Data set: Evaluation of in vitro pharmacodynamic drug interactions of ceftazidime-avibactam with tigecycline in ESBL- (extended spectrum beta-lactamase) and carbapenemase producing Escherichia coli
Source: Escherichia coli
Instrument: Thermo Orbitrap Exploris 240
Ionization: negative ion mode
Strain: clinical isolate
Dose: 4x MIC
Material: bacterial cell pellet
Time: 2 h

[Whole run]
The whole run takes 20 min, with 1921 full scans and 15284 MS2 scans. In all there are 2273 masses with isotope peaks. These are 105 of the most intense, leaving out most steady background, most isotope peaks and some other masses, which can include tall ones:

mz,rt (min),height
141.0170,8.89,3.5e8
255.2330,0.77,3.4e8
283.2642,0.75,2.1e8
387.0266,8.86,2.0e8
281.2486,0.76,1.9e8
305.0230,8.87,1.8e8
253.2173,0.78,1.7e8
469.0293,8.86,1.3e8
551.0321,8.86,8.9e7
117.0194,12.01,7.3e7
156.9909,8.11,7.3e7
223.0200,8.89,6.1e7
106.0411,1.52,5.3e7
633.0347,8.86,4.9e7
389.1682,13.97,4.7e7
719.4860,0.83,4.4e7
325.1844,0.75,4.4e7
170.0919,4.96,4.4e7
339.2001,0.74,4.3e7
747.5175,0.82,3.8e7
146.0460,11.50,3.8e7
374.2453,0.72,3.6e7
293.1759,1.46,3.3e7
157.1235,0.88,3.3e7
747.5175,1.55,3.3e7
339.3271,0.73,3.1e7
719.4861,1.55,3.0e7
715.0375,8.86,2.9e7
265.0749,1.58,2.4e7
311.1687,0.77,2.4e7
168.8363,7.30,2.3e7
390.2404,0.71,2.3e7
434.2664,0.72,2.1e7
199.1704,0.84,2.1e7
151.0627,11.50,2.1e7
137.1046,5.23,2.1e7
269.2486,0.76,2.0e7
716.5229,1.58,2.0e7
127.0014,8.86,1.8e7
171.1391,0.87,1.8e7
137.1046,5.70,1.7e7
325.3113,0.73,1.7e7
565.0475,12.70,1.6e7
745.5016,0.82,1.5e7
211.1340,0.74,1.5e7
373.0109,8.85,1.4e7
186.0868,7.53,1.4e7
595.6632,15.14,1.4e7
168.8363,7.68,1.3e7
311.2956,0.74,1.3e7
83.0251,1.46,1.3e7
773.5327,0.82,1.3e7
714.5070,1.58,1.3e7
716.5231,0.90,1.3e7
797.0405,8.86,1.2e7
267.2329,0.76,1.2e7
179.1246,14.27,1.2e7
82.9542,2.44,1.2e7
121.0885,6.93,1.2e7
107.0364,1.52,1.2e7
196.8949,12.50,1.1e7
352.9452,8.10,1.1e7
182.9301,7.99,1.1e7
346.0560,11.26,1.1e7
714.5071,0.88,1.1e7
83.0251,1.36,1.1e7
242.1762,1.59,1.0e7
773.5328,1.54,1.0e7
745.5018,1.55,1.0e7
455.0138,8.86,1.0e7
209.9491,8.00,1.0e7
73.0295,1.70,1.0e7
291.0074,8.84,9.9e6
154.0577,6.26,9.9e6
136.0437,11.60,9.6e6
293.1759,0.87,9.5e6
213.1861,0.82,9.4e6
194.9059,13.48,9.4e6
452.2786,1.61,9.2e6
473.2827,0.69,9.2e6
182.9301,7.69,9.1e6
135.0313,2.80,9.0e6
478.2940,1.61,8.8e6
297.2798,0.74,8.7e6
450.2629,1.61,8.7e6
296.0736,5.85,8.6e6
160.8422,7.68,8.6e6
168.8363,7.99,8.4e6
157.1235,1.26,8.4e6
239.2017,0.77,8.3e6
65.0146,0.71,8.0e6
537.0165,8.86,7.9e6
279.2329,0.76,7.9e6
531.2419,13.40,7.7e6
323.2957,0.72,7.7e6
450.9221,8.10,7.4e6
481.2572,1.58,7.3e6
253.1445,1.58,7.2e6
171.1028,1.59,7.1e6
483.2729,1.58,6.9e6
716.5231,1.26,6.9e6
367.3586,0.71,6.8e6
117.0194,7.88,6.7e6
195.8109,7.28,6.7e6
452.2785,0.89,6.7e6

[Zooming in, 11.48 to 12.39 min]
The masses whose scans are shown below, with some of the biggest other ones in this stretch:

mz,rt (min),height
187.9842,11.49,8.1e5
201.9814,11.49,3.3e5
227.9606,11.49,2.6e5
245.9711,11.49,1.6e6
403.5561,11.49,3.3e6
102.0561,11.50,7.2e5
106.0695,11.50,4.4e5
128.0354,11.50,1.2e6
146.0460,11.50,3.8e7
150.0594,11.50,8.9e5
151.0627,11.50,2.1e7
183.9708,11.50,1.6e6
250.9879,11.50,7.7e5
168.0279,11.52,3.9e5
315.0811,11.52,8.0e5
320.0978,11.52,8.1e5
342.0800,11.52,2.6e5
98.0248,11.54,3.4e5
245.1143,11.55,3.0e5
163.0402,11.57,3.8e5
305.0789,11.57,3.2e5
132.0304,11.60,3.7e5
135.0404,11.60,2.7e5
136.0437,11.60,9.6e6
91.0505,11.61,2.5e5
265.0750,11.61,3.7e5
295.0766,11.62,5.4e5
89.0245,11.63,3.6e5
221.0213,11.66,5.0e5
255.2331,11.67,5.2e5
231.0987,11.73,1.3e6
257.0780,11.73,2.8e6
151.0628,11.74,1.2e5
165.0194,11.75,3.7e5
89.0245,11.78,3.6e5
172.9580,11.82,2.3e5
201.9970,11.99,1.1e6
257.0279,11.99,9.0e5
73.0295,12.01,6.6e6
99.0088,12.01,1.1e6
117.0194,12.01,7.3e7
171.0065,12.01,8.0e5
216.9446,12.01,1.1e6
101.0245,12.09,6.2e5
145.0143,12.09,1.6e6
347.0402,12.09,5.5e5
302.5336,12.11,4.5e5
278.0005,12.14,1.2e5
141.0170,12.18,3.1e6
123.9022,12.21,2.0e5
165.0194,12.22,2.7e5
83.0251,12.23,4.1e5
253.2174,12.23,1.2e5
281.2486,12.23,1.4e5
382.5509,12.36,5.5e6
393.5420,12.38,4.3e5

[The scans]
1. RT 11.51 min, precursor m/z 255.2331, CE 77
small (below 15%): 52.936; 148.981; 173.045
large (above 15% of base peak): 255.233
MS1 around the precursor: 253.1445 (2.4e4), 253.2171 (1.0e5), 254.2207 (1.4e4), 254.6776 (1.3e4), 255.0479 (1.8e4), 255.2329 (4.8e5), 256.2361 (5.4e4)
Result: Ion formula probably C16H31O2-.

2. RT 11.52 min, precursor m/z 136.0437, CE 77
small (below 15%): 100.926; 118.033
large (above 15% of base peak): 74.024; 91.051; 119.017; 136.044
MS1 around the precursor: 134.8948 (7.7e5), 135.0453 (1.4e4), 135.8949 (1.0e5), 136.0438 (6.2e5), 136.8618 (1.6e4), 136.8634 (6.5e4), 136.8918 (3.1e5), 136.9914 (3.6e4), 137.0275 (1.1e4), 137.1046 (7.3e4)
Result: Ion formula probably C4H10NO2S-.

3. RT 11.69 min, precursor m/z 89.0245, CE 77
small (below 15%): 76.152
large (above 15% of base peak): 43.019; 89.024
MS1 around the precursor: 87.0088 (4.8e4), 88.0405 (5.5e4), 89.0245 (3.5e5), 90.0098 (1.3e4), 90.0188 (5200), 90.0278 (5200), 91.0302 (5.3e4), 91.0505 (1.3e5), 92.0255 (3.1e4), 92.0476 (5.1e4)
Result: Composition C3H5O3-; not identified further. A better scan would help confirm this. Estimated probability 0.98.
Annotated peaks: m/z 89.024 C3H5O3- (precursor); m/z 43.019 C2H3O- (loss of CH2O2)

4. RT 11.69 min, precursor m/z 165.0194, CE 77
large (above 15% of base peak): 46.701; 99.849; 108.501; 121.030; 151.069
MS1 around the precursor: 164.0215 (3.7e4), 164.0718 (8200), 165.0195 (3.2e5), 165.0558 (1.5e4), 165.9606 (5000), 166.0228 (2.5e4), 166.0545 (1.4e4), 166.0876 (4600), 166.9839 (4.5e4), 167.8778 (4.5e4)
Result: Ion C8H5O4-, likely [M-H]- of C8H6O4; structure open. A better scan would help confirm this. Estimated probability 0.87.
Annotated peaks: m/z 121.030 C7H5O2- (loss of CO2)

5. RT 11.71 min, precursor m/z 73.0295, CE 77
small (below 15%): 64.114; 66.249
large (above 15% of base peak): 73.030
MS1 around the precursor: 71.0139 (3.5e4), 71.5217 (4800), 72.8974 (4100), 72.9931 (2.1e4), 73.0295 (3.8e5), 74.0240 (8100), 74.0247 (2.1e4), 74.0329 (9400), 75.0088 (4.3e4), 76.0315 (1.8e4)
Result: Composition C3H5O2-; not identified further. A better scan would help confirm this.

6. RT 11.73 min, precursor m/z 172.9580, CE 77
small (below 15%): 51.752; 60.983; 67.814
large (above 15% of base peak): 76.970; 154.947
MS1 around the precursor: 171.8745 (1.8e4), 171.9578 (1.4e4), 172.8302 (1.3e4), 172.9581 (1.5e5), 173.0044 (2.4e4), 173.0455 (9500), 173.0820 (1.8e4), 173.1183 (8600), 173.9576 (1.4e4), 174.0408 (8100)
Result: Ion formula probably C2H5O5S2-. A better scan would help confirm this. Estimated probability 0.70.
Annotated peaks: m/z 154.947 C2H3O4S2- (loss of H2O); m/z 76.970 CHO2S- (loss of CH4O3S)

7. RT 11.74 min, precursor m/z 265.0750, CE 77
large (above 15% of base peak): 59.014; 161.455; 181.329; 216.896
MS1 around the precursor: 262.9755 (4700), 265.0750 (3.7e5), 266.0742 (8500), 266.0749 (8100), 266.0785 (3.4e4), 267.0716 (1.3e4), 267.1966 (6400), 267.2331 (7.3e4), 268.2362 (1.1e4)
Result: Composition C10H17O6S-; not identified further. A better scan would help confirm this. Estimated probability 0.92.
Annotated peaks: m/z 59.014 C2H3O2-

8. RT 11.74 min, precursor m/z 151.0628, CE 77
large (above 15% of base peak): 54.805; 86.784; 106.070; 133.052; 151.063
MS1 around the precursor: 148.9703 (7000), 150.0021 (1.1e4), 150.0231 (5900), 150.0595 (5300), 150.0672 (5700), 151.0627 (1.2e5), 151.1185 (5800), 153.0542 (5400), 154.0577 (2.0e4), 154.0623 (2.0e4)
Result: Ion formula probably C6H7N4O-. A better scan would help confirm this. Some main peaks are unassigned, so the spectrum may be mixed.

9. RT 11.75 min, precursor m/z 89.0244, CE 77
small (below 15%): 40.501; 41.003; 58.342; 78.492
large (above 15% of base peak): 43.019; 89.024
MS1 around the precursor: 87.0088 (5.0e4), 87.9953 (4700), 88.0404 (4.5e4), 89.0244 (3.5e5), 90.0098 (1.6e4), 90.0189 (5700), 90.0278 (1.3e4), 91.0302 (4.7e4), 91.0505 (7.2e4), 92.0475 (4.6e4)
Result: Composition C3H5O3-; not identified further. Estimated probability 1.00.
Annotated peaks: m/z 89.024 C3H5O3- (precursor); m/z 43.019 C2H3O- (loss of CH2O2); m/z 41.003 C2HO- (loss of CH4O2)

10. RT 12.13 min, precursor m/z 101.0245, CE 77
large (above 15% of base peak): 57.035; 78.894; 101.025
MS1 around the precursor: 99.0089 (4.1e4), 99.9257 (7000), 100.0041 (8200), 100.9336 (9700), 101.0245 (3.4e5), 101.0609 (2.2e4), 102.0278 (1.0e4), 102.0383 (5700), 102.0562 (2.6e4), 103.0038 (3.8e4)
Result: Ion C4H5O3-, likely [M-H]- of C4H6O3; structure open. Estimated probability 0.91.
Annotated peaks: m/z 101.025 C4H5O3- (precursor); m/z 57.035 C3H5O- (loss of CO2)
Chance of each structure for C4H6O3 [M-H]-: Acetoacetic acid, CC(=O)CC(=O)O: 0.15; Succinic acid semialdehyde, O=CCCC(=O)O: 0.09; 3-hydroxy-2-methylprop-2-enoic acid, CC(=CO)C(=O)O: 0.07; 2-hydroxy-2-butenoic acid, CC=C(O)C(=O)O: 0.05; something else: 0.64

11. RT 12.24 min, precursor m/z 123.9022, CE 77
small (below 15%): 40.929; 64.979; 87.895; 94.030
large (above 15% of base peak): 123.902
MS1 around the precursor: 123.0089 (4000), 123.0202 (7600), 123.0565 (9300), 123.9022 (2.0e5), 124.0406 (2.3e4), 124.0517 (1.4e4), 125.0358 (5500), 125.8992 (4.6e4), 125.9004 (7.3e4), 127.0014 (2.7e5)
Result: Reads as inorganic or metal-containing ion. Estimated probability 0.65.

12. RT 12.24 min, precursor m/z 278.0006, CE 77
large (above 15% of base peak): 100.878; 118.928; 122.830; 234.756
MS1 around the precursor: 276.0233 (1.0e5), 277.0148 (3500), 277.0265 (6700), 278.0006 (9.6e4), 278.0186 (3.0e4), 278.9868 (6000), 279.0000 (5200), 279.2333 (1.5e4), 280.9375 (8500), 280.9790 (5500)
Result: Reads as inorganic or metal-containing ion. Estimated probability 0.65.

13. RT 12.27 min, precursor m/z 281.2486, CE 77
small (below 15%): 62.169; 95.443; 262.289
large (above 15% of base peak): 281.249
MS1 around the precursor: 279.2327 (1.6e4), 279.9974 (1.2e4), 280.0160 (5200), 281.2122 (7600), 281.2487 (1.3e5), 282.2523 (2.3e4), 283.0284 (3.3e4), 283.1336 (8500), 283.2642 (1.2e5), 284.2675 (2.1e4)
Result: Composition C18H33O2-; not identified further. A better scan would help confirm this.

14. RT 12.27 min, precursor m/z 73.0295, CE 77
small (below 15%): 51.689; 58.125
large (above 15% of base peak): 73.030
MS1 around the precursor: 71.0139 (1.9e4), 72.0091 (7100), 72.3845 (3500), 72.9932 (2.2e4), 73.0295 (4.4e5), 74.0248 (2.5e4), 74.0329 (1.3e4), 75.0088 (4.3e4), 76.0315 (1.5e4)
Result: Ion formula probably C3H5O2-. A better scan would help confirm this.

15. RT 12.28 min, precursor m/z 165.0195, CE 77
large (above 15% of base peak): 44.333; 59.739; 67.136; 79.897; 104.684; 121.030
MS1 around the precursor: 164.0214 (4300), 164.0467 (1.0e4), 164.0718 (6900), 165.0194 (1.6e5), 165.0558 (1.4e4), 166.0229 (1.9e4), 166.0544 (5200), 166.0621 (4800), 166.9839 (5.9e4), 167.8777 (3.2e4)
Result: Composition C8H5O4-; not identified further. A better scan would help confirm this. Some main peaks are unassigned, so the spectrum may be mixed.

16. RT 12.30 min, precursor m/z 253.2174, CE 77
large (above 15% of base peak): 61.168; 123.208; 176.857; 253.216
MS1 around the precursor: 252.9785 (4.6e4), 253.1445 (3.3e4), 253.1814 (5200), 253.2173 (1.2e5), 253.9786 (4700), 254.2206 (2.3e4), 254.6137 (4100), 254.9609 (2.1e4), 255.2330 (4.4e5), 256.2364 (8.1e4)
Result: Ion formula probably C16H29O2-. A better scan would help confirm this.

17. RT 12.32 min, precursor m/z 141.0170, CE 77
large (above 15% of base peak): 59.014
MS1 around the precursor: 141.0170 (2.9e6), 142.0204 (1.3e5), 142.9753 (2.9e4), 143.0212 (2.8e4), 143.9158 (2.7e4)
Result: Ion formula probably C4H6NaO4-. Another ion of the same compound would help confirm this. Estimated probability 0.79.
Annotated peaks: m/z 59.014 C2H3O2- (loss of C2H3NaO2)

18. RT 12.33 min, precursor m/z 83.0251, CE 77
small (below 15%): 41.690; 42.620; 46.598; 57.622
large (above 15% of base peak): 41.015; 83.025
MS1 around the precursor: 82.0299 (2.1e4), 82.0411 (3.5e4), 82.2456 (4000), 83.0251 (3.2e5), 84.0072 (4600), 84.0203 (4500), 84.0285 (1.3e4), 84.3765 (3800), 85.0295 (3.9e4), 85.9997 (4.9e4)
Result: Ion C3H3N2O-, likely [M-H]- of C3H4N2O; structure open. A better scan would help confirm this. Estimated probability 0.92.
Chance of each structure for C3H4N2O [M-H]-: N-cyanoacetamide, CC(=O)NC#N: 0.38; something else: 0.62

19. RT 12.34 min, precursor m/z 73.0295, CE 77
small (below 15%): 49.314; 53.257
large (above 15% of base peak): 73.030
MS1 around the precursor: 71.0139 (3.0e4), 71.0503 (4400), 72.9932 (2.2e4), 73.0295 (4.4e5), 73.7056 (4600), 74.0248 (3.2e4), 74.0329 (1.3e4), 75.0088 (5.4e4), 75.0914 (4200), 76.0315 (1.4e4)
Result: Ion formula probably C3H5O2-. A better scan would help confirm this.

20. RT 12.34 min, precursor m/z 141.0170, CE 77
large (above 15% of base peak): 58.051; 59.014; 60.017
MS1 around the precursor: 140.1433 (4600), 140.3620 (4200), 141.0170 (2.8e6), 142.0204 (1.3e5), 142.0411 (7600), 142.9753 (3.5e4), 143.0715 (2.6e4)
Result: Ion formula probably C4H6NaO4-. Another ion of the same compound would help confirm this. Estimated probability 0.73.
Annotated peaks: m/z 59.014 C2H3O2- (loss of C2H3NaO2)

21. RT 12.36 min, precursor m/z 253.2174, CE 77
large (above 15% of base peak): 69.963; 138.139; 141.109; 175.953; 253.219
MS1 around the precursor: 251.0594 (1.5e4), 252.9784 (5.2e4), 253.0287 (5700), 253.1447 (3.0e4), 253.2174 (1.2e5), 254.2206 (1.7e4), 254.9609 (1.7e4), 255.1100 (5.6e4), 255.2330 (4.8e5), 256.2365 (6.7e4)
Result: Composition C16H29O2-; not identified further. Some main peaks are unassigned, so the spectrum may be mixed.

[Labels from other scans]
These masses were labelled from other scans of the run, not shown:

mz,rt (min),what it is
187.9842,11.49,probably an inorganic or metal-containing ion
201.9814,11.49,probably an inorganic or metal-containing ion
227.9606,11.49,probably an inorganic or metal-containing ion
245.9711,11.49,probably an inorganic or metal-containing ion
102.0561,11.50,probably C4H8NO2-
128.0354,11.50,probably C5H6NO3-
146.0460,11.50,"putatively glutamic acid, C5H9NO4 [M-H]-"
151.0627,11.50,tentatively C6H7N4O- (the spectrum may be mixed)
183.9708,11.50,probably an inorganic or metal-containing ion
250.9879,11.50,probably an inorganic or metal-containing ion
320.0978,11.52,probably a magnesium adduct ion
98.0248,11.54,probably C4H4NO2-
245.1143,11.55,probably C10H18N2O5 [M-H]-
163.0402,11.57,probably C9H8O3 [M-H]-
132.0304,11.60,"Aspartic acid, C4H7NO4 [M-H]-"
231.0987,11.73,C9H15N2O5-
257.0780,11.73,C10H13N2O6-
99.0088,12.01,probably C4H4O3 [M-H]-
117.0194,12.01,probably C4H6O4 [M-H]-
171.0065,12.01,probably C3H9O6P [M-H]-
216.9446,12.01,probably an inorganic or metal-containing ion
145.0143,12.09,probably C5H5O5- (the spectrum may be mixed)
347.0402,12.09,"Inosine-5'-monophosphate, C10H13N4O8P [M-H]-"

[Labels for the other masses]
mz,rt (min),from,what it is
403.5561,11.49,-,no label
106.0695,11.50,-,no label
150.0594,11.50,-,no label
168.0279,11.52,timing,probably [M+Na-2H]- of the molecule that gives 146.0460 (putatively glutamic acid)
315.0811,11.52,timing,probably [2M+Na-2H]- of the molecule that gives 146.0460 (putatively glutamic acid)
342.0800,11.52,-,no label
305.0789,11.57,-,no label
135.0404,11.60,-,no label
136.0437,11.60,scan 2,tentatively C4H10NO2S-
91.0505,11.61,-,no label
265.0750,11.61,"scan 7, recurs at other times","probably C10H17O6S- (perhaps background, or a peak's tail)"
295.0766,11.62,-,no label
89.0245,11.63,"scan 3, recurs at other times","probably C3H5O3- (perhaps background, or a peak's tail)"
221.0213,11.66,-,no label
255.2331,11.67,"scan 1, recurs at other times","tentatively C16H31O2- (perhaps background, or a peak's tail)"
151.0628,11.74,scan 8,tentatively C6H7N4O- (the spectrum may be mixed)
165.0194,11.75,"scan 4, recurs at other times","probably C8H6O4 [M-H]- (perhaps background, or a peak's tail)"
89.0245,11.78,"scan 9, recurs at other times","C3H5O3- (perhaps background, or a peak's tail)"
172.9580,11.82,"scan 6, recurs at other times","tentatively C2H5O5S2- (perhaps background, or a peak's tail)"
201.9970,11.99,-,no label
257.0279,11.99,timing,probably [2M+Na-2H]- of the molecule that gives 117.0194 (C4H6O4)
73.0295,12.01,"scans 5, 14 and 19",probably C3H5O2-
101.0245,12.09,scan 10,probably C4H6O3 [M-H]-
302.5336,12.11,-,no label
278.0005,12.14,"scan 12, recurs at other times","probably an inorganic or metal-containing ion (perhaps background, or a peak's tail)"
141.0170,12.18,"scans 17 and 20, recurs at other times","tentatively C4H6NaO4- (perhaps background, or a peak's tail)"
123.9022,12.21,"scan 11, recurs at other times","probably an inorganic or metal-containing ion (perhaps background, or a peak's tail)"
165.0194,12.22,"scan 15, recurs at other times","probably C8H5O4- (the spectrum may be mixed) (perhaps background, or a peak's tail)"
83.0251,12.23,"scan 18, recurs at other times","probably C3H4N2O [M-H]- (perhaps background, or a peak's tail)"
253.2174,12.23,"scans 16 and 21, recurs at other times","tentatively C16H29O2- (perhaps background, or a peak's tail)"
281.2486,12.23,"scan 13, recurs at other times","probably C18H33O2- (perhaps background, or a peak's tail)"
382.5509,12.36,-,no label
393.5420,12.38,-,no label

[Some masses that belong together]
- At 11.50 min, 3 masses probably come from one molecule, putatively glutamic acid (C5H9NO4): 146.0460 [M-H]-, 168.0279 [M+Na-2H]- and 315.0811 [2M+Na-2H]-.
- At 12.01 min, 2 masses probably come from one molecule, C4H6O4: 117.0194 [M-H]- and 257.0279 [2M+Na-2H]-.